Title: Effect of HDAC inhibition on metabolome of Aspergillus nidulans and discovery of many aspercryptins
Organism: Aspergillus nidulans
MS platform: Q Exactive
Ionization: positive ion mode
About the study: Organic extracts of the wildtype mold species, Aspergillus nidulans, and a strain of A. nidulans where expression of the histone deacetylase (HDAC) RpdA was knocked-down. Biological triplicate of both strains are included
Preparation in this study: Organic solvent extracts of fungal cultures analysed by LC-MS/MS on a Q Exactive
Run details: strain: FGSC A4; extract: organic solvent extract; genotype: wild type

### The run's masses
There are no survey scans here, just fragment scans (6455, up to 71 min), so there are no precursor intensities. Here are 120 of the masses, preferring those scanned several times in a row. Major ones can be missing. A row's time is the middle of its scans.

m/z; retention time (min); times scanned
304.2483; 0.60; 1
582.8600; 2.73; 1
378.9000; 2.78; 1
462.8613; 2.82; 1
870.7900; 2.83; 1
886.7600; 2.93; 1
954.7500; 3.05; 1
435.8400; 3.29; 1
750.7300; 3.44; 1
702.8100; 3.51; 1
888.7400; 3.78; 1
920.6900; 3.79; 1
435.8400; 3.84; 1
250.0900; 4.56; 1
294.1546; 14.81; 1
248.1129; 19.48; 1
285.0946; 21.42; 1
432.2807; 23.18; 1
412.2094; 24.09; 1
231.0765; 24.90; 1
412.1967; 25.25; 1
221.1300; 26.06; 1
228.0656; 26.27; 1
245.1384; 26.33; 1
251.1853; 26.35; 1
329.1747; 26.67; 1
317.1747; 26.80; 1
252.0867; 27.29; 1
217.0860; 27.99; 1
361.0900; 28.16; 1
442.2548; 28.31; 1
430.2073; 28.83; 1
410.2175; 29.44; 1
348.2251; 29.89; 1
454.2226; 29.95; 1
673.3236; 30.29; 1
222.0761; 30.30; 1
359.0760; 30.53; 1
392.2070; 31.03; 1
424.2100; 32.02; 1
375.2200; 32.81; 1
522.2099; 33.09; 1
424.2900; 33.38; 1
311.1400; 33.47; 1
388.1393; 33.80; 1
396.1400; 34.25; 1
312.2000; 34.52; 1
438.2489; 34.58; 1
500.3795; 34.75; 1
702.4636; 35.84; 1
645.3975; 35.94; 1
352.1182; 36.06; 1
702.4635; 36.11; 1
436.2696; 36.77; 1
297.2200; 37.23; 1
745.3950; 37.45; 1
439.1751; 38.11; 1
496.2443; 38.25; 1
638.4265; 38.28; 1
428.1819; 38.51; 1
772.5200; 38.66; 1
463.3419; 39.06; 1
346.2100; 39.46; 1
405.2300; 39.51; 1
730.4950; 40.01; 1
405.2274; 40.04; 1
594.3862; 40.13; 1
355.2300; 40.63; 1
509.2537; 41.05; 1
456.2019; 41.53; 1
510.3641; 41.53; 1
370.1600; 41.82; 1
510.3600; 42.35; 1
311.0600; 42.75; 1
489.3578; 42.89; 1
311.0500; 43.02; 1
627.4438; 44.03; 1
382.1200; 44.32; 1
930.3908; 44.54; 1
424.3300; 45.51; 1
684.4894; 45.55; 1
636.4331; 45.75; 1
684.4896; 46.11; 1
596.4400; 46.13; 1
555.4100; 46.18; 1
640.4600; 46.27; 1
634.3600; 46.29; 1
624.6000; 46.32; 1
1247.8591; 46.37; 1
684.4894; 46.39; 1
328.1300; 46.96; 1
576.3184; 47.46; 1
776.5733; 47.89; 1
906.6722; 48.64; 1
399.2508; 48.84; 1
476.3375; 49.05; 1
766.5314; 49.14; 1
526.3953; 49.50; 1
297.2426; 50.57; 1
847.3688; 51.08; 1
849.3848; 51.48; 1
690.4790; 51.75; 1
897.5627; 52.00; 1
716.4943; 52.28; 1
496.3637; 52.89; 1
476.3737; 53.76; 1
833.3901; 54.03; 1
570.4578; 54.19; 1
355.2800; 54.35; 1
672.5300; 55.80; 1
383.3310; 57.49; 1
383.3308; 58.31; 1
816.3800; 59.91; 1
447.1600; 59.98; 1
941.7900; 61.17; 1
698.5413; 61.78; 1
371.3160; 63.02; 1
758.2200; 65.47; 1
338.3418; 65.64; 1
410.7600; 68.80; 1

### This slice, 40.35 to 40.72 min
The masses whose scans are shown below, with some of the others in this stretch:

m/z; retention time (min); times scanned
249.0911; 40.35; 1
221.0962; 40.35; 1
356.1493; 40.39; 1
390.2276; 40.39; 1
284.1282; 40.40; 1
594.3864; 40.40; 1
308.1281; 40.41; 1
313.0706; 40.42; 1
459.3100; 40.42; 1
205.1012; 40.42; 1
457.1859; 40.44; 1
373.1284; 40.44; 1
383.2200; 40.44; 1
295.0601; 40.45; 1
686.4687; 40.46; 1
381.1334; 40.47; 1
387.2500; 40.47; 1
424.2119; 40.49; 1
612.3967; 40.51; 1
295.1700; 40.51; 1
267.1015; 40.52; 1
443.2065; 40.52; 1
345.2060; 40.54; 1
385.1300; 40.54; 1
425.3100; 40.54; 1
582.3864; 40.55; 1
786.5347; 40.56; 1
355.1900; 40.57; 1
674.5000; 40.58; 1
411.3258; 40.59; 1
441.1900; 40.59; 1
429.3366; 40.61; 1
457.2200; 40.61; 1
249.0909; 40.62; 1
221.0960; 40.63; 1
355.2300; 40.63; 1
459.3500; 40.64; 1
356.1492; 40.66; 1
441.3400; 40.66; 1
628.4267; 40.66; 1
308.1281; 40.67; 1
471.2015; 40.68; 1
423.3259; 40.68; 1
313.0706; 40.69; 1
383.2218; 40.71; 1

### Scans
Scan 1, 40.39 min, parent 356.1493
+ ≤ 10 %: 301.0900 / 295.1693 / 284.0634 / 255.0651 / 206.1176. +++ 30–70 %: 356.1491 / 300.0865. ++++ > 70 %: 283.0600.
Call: The ion is C20H22NO5+. Estimated probability 0.98.
Peaks: 356.1491 C20H22NO5+ (precursor); 300.0865 C16H14NO5+ loss of C4H8; 283.0600 C16H11O5+ loss of C4H11N; 255.0651 C15H11O4+; 206.1176 C12H16NO2+

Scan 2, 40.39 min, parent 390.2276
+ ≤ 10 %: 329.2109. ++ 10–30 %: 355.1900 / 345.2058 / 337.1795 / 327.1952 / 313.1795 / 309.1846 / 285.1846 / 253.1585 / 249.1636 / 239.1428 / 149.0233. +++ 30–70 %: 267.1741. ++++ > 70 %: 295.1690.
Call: C22H32NO5+; most likely C22H28O5 as [M+NH4]+. No structure assigned. Estimated probability 0.94.
Peaks: 355.1900 C22H27O4+ loss of H2O + NH3; 345.2058 C21H29O4+ loss of CH3NO; 337.1795 C22H25O3+ loss of 2 H2O + NH3; 329.2109 C21H29O3+ loss of CH3NO2; 327.1952 C21H27O3+ loss of CH5NO2; 313.1795 C20H25O3+ loss of C2H7NO2; 309.1846 C21H25O2+; 295.1690 C20H23O2+; 285.1846 C19H25O2+; 267.1741 C19H23O+; 253.1585 C18H21O+; 249.1636 C19H21+; 239.1428 C17H19O+; 149.0233 C8H5O3+

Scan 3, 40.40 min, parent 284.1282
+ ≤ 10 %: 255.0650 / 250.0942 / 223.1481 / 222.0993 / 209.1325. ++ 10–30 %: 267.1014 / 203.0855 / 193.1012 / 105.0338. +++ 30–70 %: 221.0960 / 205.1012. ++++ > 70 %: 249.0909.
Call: The ion is C17H18NO3+. Estimated probability 1.00.
Peaks: 267.1014 C17H15O3+ loss of NH3; 249.0909 C17H13O2+ loss of H2O + NH3; 221.0960 C16H13O+ loss of CH5NO2; 209.1325 C16H17+ loss of CHNO3; 205.1012 C16H13+ loss of CH5NO3; 203.0855 C16H11+; 193.1012 C15H13+ loss of C2H5NO3; 105.0338 C7H5O+

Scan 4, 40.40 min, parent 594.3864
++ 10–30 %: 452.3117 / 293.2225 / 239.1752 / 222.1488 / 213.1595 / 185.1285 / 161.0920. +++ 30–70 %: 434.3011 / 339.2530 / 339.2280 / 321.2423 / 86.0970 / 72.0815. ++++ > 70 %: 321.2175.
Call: C30H52N5O7+; most likely C30H51N5O7 as [M+H]+. No structure assigned. Estimated probability 1.00. Class: Peptidomimetics.
Ranked candidates for C30H51N5O7 [M+H]+: CCCCCC=CCC1CC(=O)NCC(=O)NC(C(C)C)C(=O)NC(CC(C)C)C(=O)NC(C)C(=O)NC(C)C(=O)O1 (in silico) (0.12); not listed (0.88)
Peaks: 452.3117 C24H42N3O5+; 434.3011 C24H40N3O4+; 339.2530 C20H35O4+; 339.2280 C18H31N2O4+; 321.2423 C20H33O3+; 321.2175 C18H29N2O3+; 293.2225 C17H29N2O2+; 239.1752 C13H23N2O2+; 222.1488 C13H20NO2+; 213.1595 C11H21N2O2+; 185.1285 C9H17N2O2+; 161.0920 C6H13N2O3+; 86.0970 C5H12N+; 72.0815 C4H10N+

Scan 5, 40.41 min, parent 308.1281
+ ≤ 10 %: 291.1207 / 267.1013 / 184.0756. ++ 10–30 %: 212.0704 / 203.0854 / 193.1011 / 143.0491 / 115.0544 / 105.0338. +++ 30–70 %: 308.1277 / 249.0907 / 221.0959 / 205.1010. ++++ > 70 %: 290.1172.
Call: C19H18NO3+; most likely C19H17NO3 as [M+H]+. No structure assigned. Estimated probability 0.84.
Peaks: 308.1277 C19H18NO3+ (precursor); 290.1172 C19H16NO2+ loss of H2O; 267.1013 C17H15O3+ loss of C2H3N; 249.0907 C17H13O2+ loss of C2H5NO; 221.0959 C16H13O+ loss of C3H5NO2; 212.0704 C13H10NO2+ loss of C6H8O; 205.1010 C16H13+; 203.0854 C16H11+; 193.1011 C15H13+; 184.0756 C12H10NO+; 143.0491 C10H7O+; 115.0544 C9H7+; 105.0338 C7H5O+

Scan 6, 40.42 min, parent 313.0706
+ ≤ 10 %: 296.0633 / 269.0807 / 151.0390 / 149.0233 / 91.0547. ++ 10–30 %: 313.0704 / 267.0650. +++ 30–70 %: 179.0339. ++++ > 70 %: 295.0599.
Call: The ion is C17H13O6+. Estimated probability 1.00.
Peaks: 313.0704 C17H13O6+ (precursor); 295.0599 C17H11O5+ loss of H2O; 269.0807 C16H13O4+ loss of CO2; 267.0650 C16H11O4+ loss of CH2O2; 179.0339 C9H7O4+; 91.0547 C7H7+

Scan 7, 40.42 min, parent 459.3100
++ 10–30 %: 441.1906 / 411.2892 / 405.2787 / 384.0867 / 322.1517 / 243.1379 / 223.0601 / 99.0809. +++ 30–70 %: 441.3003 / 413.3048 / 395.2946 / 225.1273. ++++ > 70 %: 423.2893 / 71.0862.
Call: Ion formula probably C28H43O5+. Estimated probability 0.65.
Peaks: 441.3003 C28H41O4+ loss of H2O; 423.2893 C28H39O3+ loss of 2 H2O; 413.3048 C27H41O3+ loss of CH2O2; 411.2892 C27H39O3+ loss of CH4O2; 405.2787 C28H37O2+ loss of 3 H2O; 395.2946 C27H39O2+ loss of CH2O2 + H2O; 243.1379 C16H19O2+; 225.1273 C16H17O+; 223.0601 C11H11O5+; 99.0809 C6H11O+; 71.0862 C5H11+

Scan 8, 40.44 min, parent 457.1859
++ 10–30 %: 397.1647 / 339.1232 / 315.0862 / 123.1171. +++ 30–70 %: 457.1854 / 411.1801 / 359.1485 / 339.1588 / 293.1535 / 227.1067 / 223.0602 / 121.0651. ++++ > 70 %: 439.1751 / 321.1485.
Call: The ion is C25H29O8+. Estimated probability 1.00.
Peaks: 457.1854 C25H29O8+ (precursor); 439.1751 C25H27O7+ loss of H2O; 411.1801 C24H27O6+ loss of CH2O2; 397.1647 C23H25O6+ loss of C2H4O2; 359.1485 C20H23O6+ loss of C5H6O2; 339.1588 C21H23O4+; 339.1232 C20H19O5+; 321.1485 C21H21O3+; 315.0862 C17H15O6+; 293.1535 C20H21O2+; 227.1067 C15H15O2+; 223.0602 C11H11O5+; 123.1171 C9H15+; 121.0651 C8H9O+

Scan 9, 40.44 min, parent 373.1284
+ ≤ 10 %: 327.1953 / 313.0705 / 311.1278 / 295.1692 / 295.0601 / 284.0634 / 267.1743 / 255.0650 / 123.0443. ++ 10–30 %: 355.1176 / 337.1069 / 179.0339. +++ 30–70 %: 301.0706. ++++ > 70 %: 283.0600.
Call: C20H21O7+; most likely C20H20O7 as [M+H]+. No structure assigned. Estimated probability 0.84.
Peaks: 355.1176 C20H19O6+ loss of H2O; 337.1069 C20H17O5+ loss of 2 H2O; 313.0705 C17H13O6+ loss of C3H8O; 311.1278 C19H19O4+ loss of CH2O3; 301.0706 C16H13O6+ loss of C4H8O; 295.0601 C17H11O5+; 283.0600 C16H11O5+ loss of C4H10O2; 255.0650 C15H11O4+; 179.0339 C9H7O4+; 123.0443 C7H7O2+

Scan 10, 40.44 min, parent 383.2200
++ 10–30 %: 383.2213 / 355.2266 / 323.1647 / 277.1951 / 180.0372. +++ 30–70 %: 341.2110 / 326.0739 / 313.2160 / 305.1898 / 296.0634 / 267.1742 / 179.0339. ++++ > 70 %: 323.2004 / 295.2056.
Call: The ion is C24H31O4+. Estimated probability 1.00.
Peaks: 383.2213 C24H31O4+ (precursor); 355.2266 C23H31O3+ loss of CO; 341.2110 C22H29O3+ loss of C2H2O; 323.2004 C22H27O2+ loss of C2H4O2; 323.1647 C21H23O3+ loss of C3H8O; 313.2160 C21H29O2+ loss of C3H2O2; 305.1898 C22H25O+ loss of C2H6O3; 295.2056 C21H27O+ loss of C3H4O3; 277.1951 C21H25+; 267.1742 C19H23O+; 179.0339 C9H7O4+

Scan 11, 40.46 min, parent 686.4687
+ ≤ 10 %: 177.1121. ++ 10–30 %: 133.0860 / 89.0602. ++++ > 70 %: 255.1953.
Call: C33H68NO13+; most likely C33H64O13 as [M+NH4]+. No structure assigned. Estimated probability 0.90.
Ranked candidates for C33H64O13 [M+NH4]+: CC(=O)CCCCCCCCCCC(=O)OCCOCCOCCOCCOCCOCCOCCOCCOCCOCCO (in silico) (0.13); not listed (0.87)
Peaks: 255.1953 C15H27O3+; 133.0860 C6H13O3+; 89.0602 C4H9O2+

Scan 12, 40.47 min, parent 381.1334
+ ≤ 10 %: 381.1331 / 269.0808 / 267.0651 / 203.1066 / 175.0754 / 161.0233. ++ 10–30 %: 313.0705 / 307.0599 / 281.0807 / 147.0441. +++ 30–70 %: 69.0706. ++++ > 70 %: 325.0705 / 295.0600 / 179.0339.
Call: The ion is C22H21O6+. Estimated probability 1.00.
Peaks: 381.1331 C22H21O6+ (precursor); 325.0705 C18H13O6+ loss of C4H8; 313.0705 C17H13O6+ loss of C5H8; 307.0599 C18H11O5+ loss of C4H10O; 295.0600 C17H11O5+ loss of C5H10O; 281.0807 C17H13O4+; 269.0808 C16H13O4+; 267.0651 C16H11O4+; 203.1066 C13H15O2+; 179.0339 C9H7O4+; 175.0754 C11H11O2+; 161.0233 C9H5O3+; 147.0441 C9H7O2+; 69.0706 C5H9+

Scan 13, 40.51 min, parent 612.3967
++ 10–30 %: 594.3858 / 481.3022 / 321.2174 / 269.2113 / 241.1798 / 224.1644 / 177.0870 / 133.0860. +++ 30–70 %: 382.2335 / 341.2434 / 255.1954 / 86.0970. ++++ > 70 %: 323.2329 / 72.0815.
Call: C30H54N5O8+; most likely C30H53N5O8 as [M+H]+. No structure assigned. Estimated probability 0.97.
Peaks: 594.3858 C30H52N5O7+ loss of H2O; 481.3022 C24H41N4O6+; 382.2335 C19H32N3O5+; 341.2434 C18H33N2O4+; 323.2329 C18H31N2O3+; 321.2174 C18H29N2O3+; 269.2113 C16H29O3+; 255.1954 C15H27O3+; 241.1798 C14H25O3+; 224.1644 C13H22NO2+; 177.0870 C6H13N2O4+; 86.0970 C5H12N+; 72.0815 C4H10N+

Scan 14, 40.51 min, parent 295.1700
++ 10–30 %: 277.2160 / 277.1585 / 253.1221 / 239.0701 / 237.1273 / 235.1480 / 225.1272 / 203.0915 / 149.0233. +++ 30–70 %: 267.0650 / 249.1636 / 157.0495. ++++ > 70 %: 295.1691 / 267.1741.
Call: The ion is C20H23O2+. Estimated probability 0.99.
Peaks: 295.1691 C20H23O2+ (precursor); 277.1585 C20H21O+ loss of H2O; 267.1741 C19H23O+ loss of CO; 253.1221 C17H17O2+ loss of C3H6; 249.1636 C19H21+ loss of CH2O2; 237.1273 C17H17O+ loss of C3H6O; 235.1480 C18H19+ loss of C2H4O2; 225.1272 C16H17O+ loss of C4H6O

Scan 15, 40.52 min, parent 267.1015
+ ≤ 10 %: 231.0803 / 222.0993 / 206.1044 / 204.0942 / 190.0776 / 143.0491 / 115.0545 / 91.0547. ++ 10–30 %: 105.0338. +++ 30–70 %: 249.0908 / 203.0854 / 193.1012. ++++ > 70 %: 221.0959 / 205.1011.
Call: The ion is C17H15O3+. Estimated probability 1.00. Class: Dihydrofurans.
Peaks: 249.0908 C17H13O2+ loss of H2O; 221.0959 C16H13O+ loss of CH2O2; 205.1011 C16H13+ loss of CH2O3; 203.0854 C16H11+ loss of CH2O2 + H2O; 193.1012 C15H13+ loss of C2H2O3; 143.0491 C10H7O+; 115.0545 C9H7+; 105.0338 C7H5O+; 91.0547 C7H7+

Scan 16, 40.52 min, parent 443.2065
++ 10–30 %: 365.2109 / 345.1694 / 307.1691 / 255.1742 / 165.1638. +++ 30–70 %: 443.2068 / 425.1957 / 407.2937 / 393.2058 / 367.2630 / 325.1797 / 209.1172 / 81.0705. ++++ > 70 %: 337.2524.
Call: Ion formula probably C25H31O7+. A better scan would help confirm this. Estimated probability 0.90.
Peaks: 443.2068 C25H31O7+ (precursor); 425.1957 C25H29O6+ loss of H2O; 365.2109 C24H29O3+ loss of CH2O4; 345.1694 C20H25O5+ loss of C5H6O2; 325.1797 C21H25O3+; 307.1691 C21H23O2+; 255.1742 C18H23O+; 209.1172 C12H17O3+; 165.1638 C12H21+; 81.0705 C6H9+

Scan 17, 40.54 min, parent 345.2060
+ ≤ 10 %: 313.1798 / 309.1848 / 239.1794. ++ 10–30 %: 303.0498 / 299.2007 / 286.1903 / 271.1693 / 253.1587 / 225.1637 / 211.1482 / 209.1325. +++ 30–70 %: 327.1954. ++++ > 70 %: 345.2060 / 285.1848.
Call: The ion is C21H29O4+. Estimated probability 0.99.
Peaks: 345.2060 C21H29O4+ (precursor); 327.1954 C21H27O3+ loss of H2O; 313.1798 C20H25O3+ loss of CH4O; 309.1848 C21H25O2+ loss of 2 H2O; 299.2007 C20H27O2+ loss of CH2O2; 285.1848 C19H25O2+ loss of C2H4O2; 271.1693 C18H23O2+ loss of C3H6O2; 253.1587 C18H21O+ loss of C3H8O3; 239.1794 C18H23+; 225.1637 C17H21+; 211.1482 C16H19+; 209.1325 C16H17+

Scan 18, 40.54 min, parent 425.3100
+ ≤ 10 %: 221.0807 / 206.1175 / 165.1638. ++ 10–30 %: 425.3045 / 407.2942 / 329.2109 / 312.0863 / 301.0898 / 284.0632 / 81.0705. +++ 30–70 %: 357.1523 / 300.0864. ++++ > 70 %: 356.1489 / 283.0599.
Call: Ion formula probably C21H45O8+. This spectrum alone may not be enough to confirm it. Some main peaks are unassigned, so the spectrum may be mixed.

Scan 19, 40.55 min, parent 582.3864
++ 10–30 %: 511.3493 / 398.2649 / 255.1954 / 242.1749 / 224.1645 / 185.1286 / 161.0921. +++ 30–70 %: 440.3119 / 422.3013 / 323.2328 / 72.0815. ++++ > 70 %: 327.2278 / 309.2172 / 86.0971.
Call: C29H52N5O7+; most likely C29H51N5O7 as [M+H]+. No structure assigned. Estimated probability 1.00.
Peaks: 511.3493 C26H47N4O6+ loss of C3H5NO; 440.3119 C23H42N3O5+; 422.3013 C23H40N3O4+; 398.2649 C20H36N3O5+; 327.2278 C17H31N2O4+; 323.2328 C18H31N2O3+; 309.2172 C17H29N2O3+; 255.1954 C15H27O3+; 242.1749 C13H24NO3+; 224.1645 C13H22NO2+; 185.1286 C9H17N2O2+; 161.0921 C6H13N2O3+; 86.0971 C5H12N+; 72.0815 C4H10N+

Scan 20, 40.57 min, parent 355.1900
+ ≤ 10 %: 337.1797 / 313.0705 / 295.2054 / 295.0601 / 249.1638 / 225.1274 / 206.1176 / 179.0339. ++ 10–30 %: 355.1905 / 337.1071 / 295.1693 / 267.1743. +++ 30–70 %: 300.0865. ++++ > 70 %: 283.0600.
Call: Ion formula probably C22H27O4+. Some main peaks are unassigned, so the spectrum may be mixed.

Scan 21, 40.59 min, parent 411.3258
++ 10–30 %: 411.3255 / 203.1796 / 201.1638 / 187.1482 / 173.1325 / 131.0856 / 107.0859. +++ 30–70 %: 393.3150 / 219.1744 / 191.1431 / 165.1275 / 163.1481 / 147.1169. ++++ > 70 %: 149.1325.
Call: The ion is C28H43O2+. Estimated probability 1.00.
Peaks: 411.3255 C28H43O2+ (precursor); 393.3150 C28H41O+ loss of H2O; 219.1744 C15H23O+; 203.1796 C15H23+; 201.1638 C15H21+; 191.1431 C13H19O+; 187.1482 C14H19+; 173.1325 C13H17+; 165.1275 C11H17O+; 163.1481 C12H19+; 149.1325 C11H17+; 147.1169 C11H15+; 131.0856 C10H11+; 107.0859 C8H11+

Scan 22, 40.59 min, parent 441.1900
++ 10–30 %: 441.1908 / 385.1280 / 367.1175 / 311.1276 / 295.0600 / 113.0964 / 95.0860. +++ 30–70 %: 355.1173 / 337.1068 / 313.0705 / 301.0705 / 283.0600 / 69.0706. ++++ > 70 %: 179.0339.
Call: C25H29O7+; most likely C25H28O7 as [M+H]+. No structure assigned. Estimated probability 0.94.
Peaks: 441.1908 C25H29O7+ (precursor); 385.1280 C21H21O7+ loss of C4H8; 367.1175 C21H19O6+ loss of C4H10O; 355.1173 C20H19O6+ loss of C5H10O; 337.1068 C20H17O5+; 313.0705 C17H13O6+; 311.1276 C19H19O4+; 301.0705 C16H13O6+; 295.0600 C17H11O5+; 283.0600 C16H11O5+; 179.0339 C9H7O4+; 113.0964 C7H13O+; 95.0860 C7H11+; 69.0706 C5H9+

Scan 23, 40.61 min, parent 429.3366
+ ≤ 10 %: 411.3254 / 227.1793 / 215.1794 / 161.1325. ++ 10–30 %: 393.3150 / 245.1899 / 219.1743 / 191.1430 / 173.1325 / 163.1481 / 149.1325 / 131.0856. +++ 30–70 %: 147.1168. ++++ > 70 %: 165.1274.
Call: The ion is C28H45O3+. Estimated probability 1.00.
Peaks: 411.3254 C28H43O2+ loss of H2O; 393.3150 C28H41O+ loss of 2 H2O; 245.1899 C17H25O+; 227.1793 C17H23+; 219.1743 C15H23O+; 215.1794 C16H23+; 191.1430 C13H19O+; 173.1325 C13H17+; 165.1274 C11H17O+; 163.1481 C12H19+; 161.1325 C12H17+; 149.1325 C11H17+; 147.1168 C11H15+; 131.0856 C10H11+

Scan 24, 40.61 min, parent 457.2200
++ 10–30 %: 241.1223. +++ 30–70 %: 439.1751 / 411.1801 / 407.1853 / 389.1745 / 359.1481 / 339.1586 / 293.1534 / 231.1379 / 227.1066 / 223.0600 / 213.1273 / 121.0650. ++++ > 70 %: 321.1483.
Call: Probably not a sample metabolite as such: calcium adduct ion, CaC17H39NO10+. Estimated probability 0.55.

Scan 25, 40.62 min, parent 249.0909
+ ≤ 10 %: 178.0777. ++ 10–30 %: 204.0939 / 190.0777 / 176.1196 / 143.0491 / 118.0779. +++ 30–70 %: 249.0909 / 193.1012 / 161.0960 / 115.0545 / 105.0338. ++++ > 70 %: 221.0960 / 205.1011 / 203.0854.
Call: The ion is C17H13O2+. Estimated probability 0.99.
Peaks: 249.0909 C17H13O2+ (precursor); 221.0960 C16H13O+ loss of CO; 205.1011 C16H13+ loss of CO2; 204.0939 C16H12+•; 203.0854 C16H11+ loss of CH2O2; 193.1012 C15H13+ loss of C2O2; 190.0777 C15H10+•; 143.0491 C10H7O+; 115.0545 C9H7+; 105.0338 C7H5O+

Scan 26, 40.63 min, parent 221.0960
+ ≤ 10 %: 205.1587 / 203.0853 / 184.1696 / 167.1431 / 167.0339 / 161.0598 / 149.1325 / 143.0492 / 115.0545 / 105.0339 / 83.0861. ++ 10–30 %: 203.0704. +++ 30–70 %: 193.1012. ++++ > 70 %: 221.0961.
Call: Ion formula probably C16H13O+. This spectrum alone may not be enough to confirm it. Estimated probability 0.72.
Ranked candidates for C16H12O [M+H]+: 2,5-diphenylfuran, c1ccc(-c2ccc(-c3ccccc3)o2)cc1 (0.29); not listed (0.71)
Peaks: 221.0961 C16H13O+ (precursor); 203.0853 C16H11+ loss of H2O; 193.1012 C15H13+ loss of CO; 143.0492 C10H7O+ loss of C6H6; 115.0545 C9H7+; 105.0339 C7H5O+

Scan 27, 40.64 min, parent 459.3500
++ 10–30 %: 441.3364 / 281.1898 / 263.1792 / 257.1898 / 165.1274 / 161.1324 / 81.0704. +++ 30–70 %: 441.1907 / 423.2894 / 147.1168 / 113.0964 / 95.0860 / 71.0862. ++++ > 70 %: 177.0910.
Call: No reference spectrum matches. No confident formula. Small ions: 161.1324 C12H17+, 147.1168 C11H15+, 113.0964 C7H13O+, 95.0860 C7H11+, 81.0704 C6H9+, 71.0862 C5H11+.

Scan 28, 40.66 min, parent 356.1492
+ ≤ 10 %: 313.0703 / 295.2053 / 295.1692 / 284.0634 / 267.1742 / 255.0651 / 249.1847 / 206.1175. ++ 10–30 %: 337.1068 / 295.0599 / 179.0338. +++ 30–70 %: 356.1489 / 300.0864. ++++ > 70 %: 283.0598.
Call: C20H22NO5+; most likely C20H21NO5 as [M+H]+. No structure assigned. Estimated probability 0.82.
Peaks: 356.1489 C20H22NO5+ (precursor); 300.0864 C16H14NO5+ loss of C4H8; 283.0598 C16H11O5+ loss of C4H11N; 255.0651 C15H11O4+; 206.1175 C12H16NO2+; 179.0338 C9H7O4+

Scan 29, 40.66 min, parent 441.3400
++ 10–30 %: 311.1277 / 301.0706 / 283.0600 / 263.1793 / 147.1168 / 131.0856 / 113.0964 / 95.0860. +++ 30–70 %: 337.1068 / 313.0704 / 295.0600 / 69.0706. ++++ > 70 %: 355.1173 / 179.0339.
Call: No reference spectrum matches. No confident formula. Small ions: 147.1168 C11H15+, 131.0856 C10H11+, 113.0964 C7H13O+, 95.0860 C7H11+, 69.0706 C5H9+.

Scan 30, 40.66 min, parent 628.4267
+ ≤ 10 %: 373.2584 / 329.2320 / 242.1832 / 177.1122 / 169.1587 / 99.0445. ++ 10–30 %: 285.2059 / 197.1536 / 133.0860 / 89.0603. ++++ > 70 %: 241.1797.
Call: C30H62NO12+; most likely C30H58O12 as [M+NH4]+. No structure assigned. Estimated probability 0.80.
Peaks: 329.2320 C18H33O5+; 285.2059 C16H29O4+; 241.1797 C14H25O3+; 197.1536 C12H21O2+; 177.1122 C8H17O4+; 169.1587 C11H21O+; 133.0860 C6H13O3+; 99.0445 C5H7O2+; 89.0603 C4H9O2+

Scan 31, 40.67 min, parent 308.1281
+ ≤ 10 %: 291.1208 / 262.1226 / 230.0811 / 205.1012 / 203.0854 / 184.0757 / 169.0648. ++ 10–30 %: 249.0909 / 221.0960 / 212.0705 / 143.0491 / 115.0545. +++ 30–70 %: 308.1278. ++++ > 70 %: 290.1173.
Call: C19H18NO3+; most likely C19H17NO3 as [M+H]+. No structure assigned. Estimated probability 0.84.
Peaks: 308.1278 C19H18NO3+ (precursor); 290.1173 C19H16NO2+ loss of H2O; 262.1226 C18H16NO+ loss of CH2O2; 249.0909 C17H13O2+ loss of C2H5NO; 230.0811 C13H12NO3+ loss of C6H6; 221.0960 C16H13O+ loss of C3H5NO2; 212.0705 C13H10NO2+ loss of C6H8O; 205.1012 C16H13+; 203.0854 C16H11+; 184.0757 C12H10NO+; 169.0648 C12H9O+; 143.0491 C10H7O+; 115.0545 C9H7+

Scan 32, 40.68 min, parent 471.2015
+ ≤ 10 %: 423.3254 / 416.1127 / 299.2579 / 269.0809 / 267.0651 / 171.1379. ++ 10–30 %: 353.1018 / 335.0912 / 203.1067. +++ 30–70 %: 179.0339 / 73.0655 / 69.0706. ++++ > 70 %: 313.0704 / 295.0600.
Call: C26H31O8+; most likely C26H30O8 as [M+H]+. No structure assigned. Estimated probability 0.82.
Peaks: 353.1018 C20H17O6+; 313.0704 C17H13O6+; 295.0600 C17H11O5+; 269.0809 C16H13O4+; 267.0651 C16H11O4+; 203.1067 C13H15O2+; 179.0339 C9H7O4+; 171.1379 C10H19O2+; 73.0655 C4H9O+; 69.0706 C5H9+

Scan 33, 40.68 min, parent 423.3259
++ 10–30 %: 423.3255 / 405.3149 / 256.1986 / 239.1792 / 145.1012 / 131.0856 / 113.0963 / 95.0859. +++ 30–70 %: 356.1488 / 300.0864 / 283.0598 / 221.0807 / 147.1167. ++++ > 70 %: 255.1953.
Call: Ion formula probably C29H43O2+. Some main peaks are unassigned, so the spectrum may be mixed.

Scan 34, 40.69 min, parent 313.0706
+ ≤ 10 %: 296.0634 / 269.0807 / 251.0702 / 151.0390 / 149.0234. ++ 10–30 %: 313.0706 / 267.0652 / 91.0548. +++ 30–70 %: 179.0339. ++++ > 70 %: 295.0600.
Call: The ion is C17H13O6+. Estimated probability 1.00.
Peaks: 313.0706 C17H13O6+ (precursor); 295.0600 C17H11O5+ loss of H2O; 269.0807 C16H13O4+ loss of CO2; 267.0652 C16H11O4+ loss of CH2O2; 179.0339 C9H7O4+; 151.0390 C8H7O3+; 149.0234 C8H5O3+; 91.0548 C7H7+

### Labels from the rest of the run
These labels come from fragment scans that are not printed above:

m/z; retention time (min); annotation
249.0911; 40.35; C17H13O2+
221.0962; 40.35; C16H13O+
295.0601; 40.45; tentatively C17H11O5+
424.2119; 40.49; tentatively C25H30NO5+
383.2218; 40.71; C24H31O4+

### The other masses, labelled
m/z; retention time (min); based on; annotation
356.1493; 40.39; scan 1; C20H22NO5+
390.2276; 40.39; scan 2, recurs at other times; probably C22H28O5 [M+NH4]+ (perhaps background, or a peak's tail)
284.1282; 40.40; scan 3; C17H18NO3+
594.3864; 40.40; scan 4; probably C30H51N5O7 [M+H]+
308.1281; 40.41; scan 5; probably C19H17NO3 [M+H]+
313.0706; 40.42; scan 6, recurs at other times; C17H13O6+ (perhaps background, or a peak's tail)
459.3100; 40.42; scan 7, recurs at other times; tentatively C28H43O5+ (perhaps background, or a peak's tail)
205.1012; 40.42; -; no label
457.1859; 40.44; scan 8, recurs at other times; C25H29O8+ (perhaps background, or a peak's tail)
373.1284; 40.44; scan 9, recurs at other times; probably C20H20O7 [M+H]+ (perhaps background, or a peak's tail)
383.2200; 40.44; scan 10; C24H31O4+
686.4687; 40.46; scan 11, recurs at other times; probably C33H64O13 [M+NH4]+ (perhaps background, or a peak's tail)
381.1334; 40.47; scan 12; C22H21O6+
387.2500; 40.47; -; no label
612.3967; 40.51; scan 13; probably C30H53N5O8 [M+H]+
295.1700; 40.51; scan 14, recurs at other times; C20H23O2+ (perhaps background, or a peak's tail)
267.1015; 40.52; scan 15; C17H15O3+
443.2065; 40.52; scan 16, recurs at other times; tentatively C25H31O7+ (perhaps background, or a peak's tail)
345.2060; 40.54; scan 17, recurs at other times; C21H29O4+ (perhaps background, or a peak's tail)
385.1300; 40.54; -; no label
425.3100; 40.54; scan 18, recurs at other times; tentatively C21H45O8+ (the spectrum may be mixed) (perhaps background, or a peak's tail)
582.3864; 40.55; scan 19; probably C29H51N5O7 [M+H]+
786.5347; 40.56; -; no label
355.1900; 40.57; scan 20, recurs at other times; tentatively C22H27O4+ (the spectrum may be mixed) (perhaps background, or a peak's tail)
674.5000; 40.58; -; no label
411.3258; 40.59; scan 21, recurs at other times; C28H43O2+ (perhaps background, or a peak's tail)
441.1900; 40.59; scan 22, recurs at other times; probably C25H28O7 [M+H]+ (perhaps background, or a peak's tail)
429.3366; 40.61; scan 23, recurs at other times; C28H45O3+ (perhaps background, or a peak's tail)
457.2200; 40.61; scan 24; probably a calcium adduct ion
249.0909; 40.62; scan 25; C17H13O2+
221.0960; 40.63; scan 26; tentatively C16H13O+
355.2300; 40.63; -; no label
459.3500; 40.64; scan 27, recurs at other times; no label (perhaps background, or a peak's tail)
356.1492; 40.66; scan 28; probably C20H21NO5 [M+H]+
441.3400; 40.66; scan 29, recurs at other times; no label (perhaps background, or a peak's tail)
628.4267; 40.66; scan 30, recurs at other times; probably C30H58O12 [M+NH4]+ (perhaps background, or a peak's tail)
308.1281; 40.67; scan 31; probably C19H17NO3 [M+H]+
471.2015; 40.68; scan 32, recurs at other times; probably C26H30O8 [M+H]+ (perhaps background, or a peak's tail)
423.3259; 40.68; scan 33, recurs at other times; tentatively C29H43O2+ (the spectrum may be mixed) (perhaps background, or a peak's tail)
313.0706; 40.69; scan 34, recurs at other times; C17H13O6+ (perhaps background, or a peak's tail)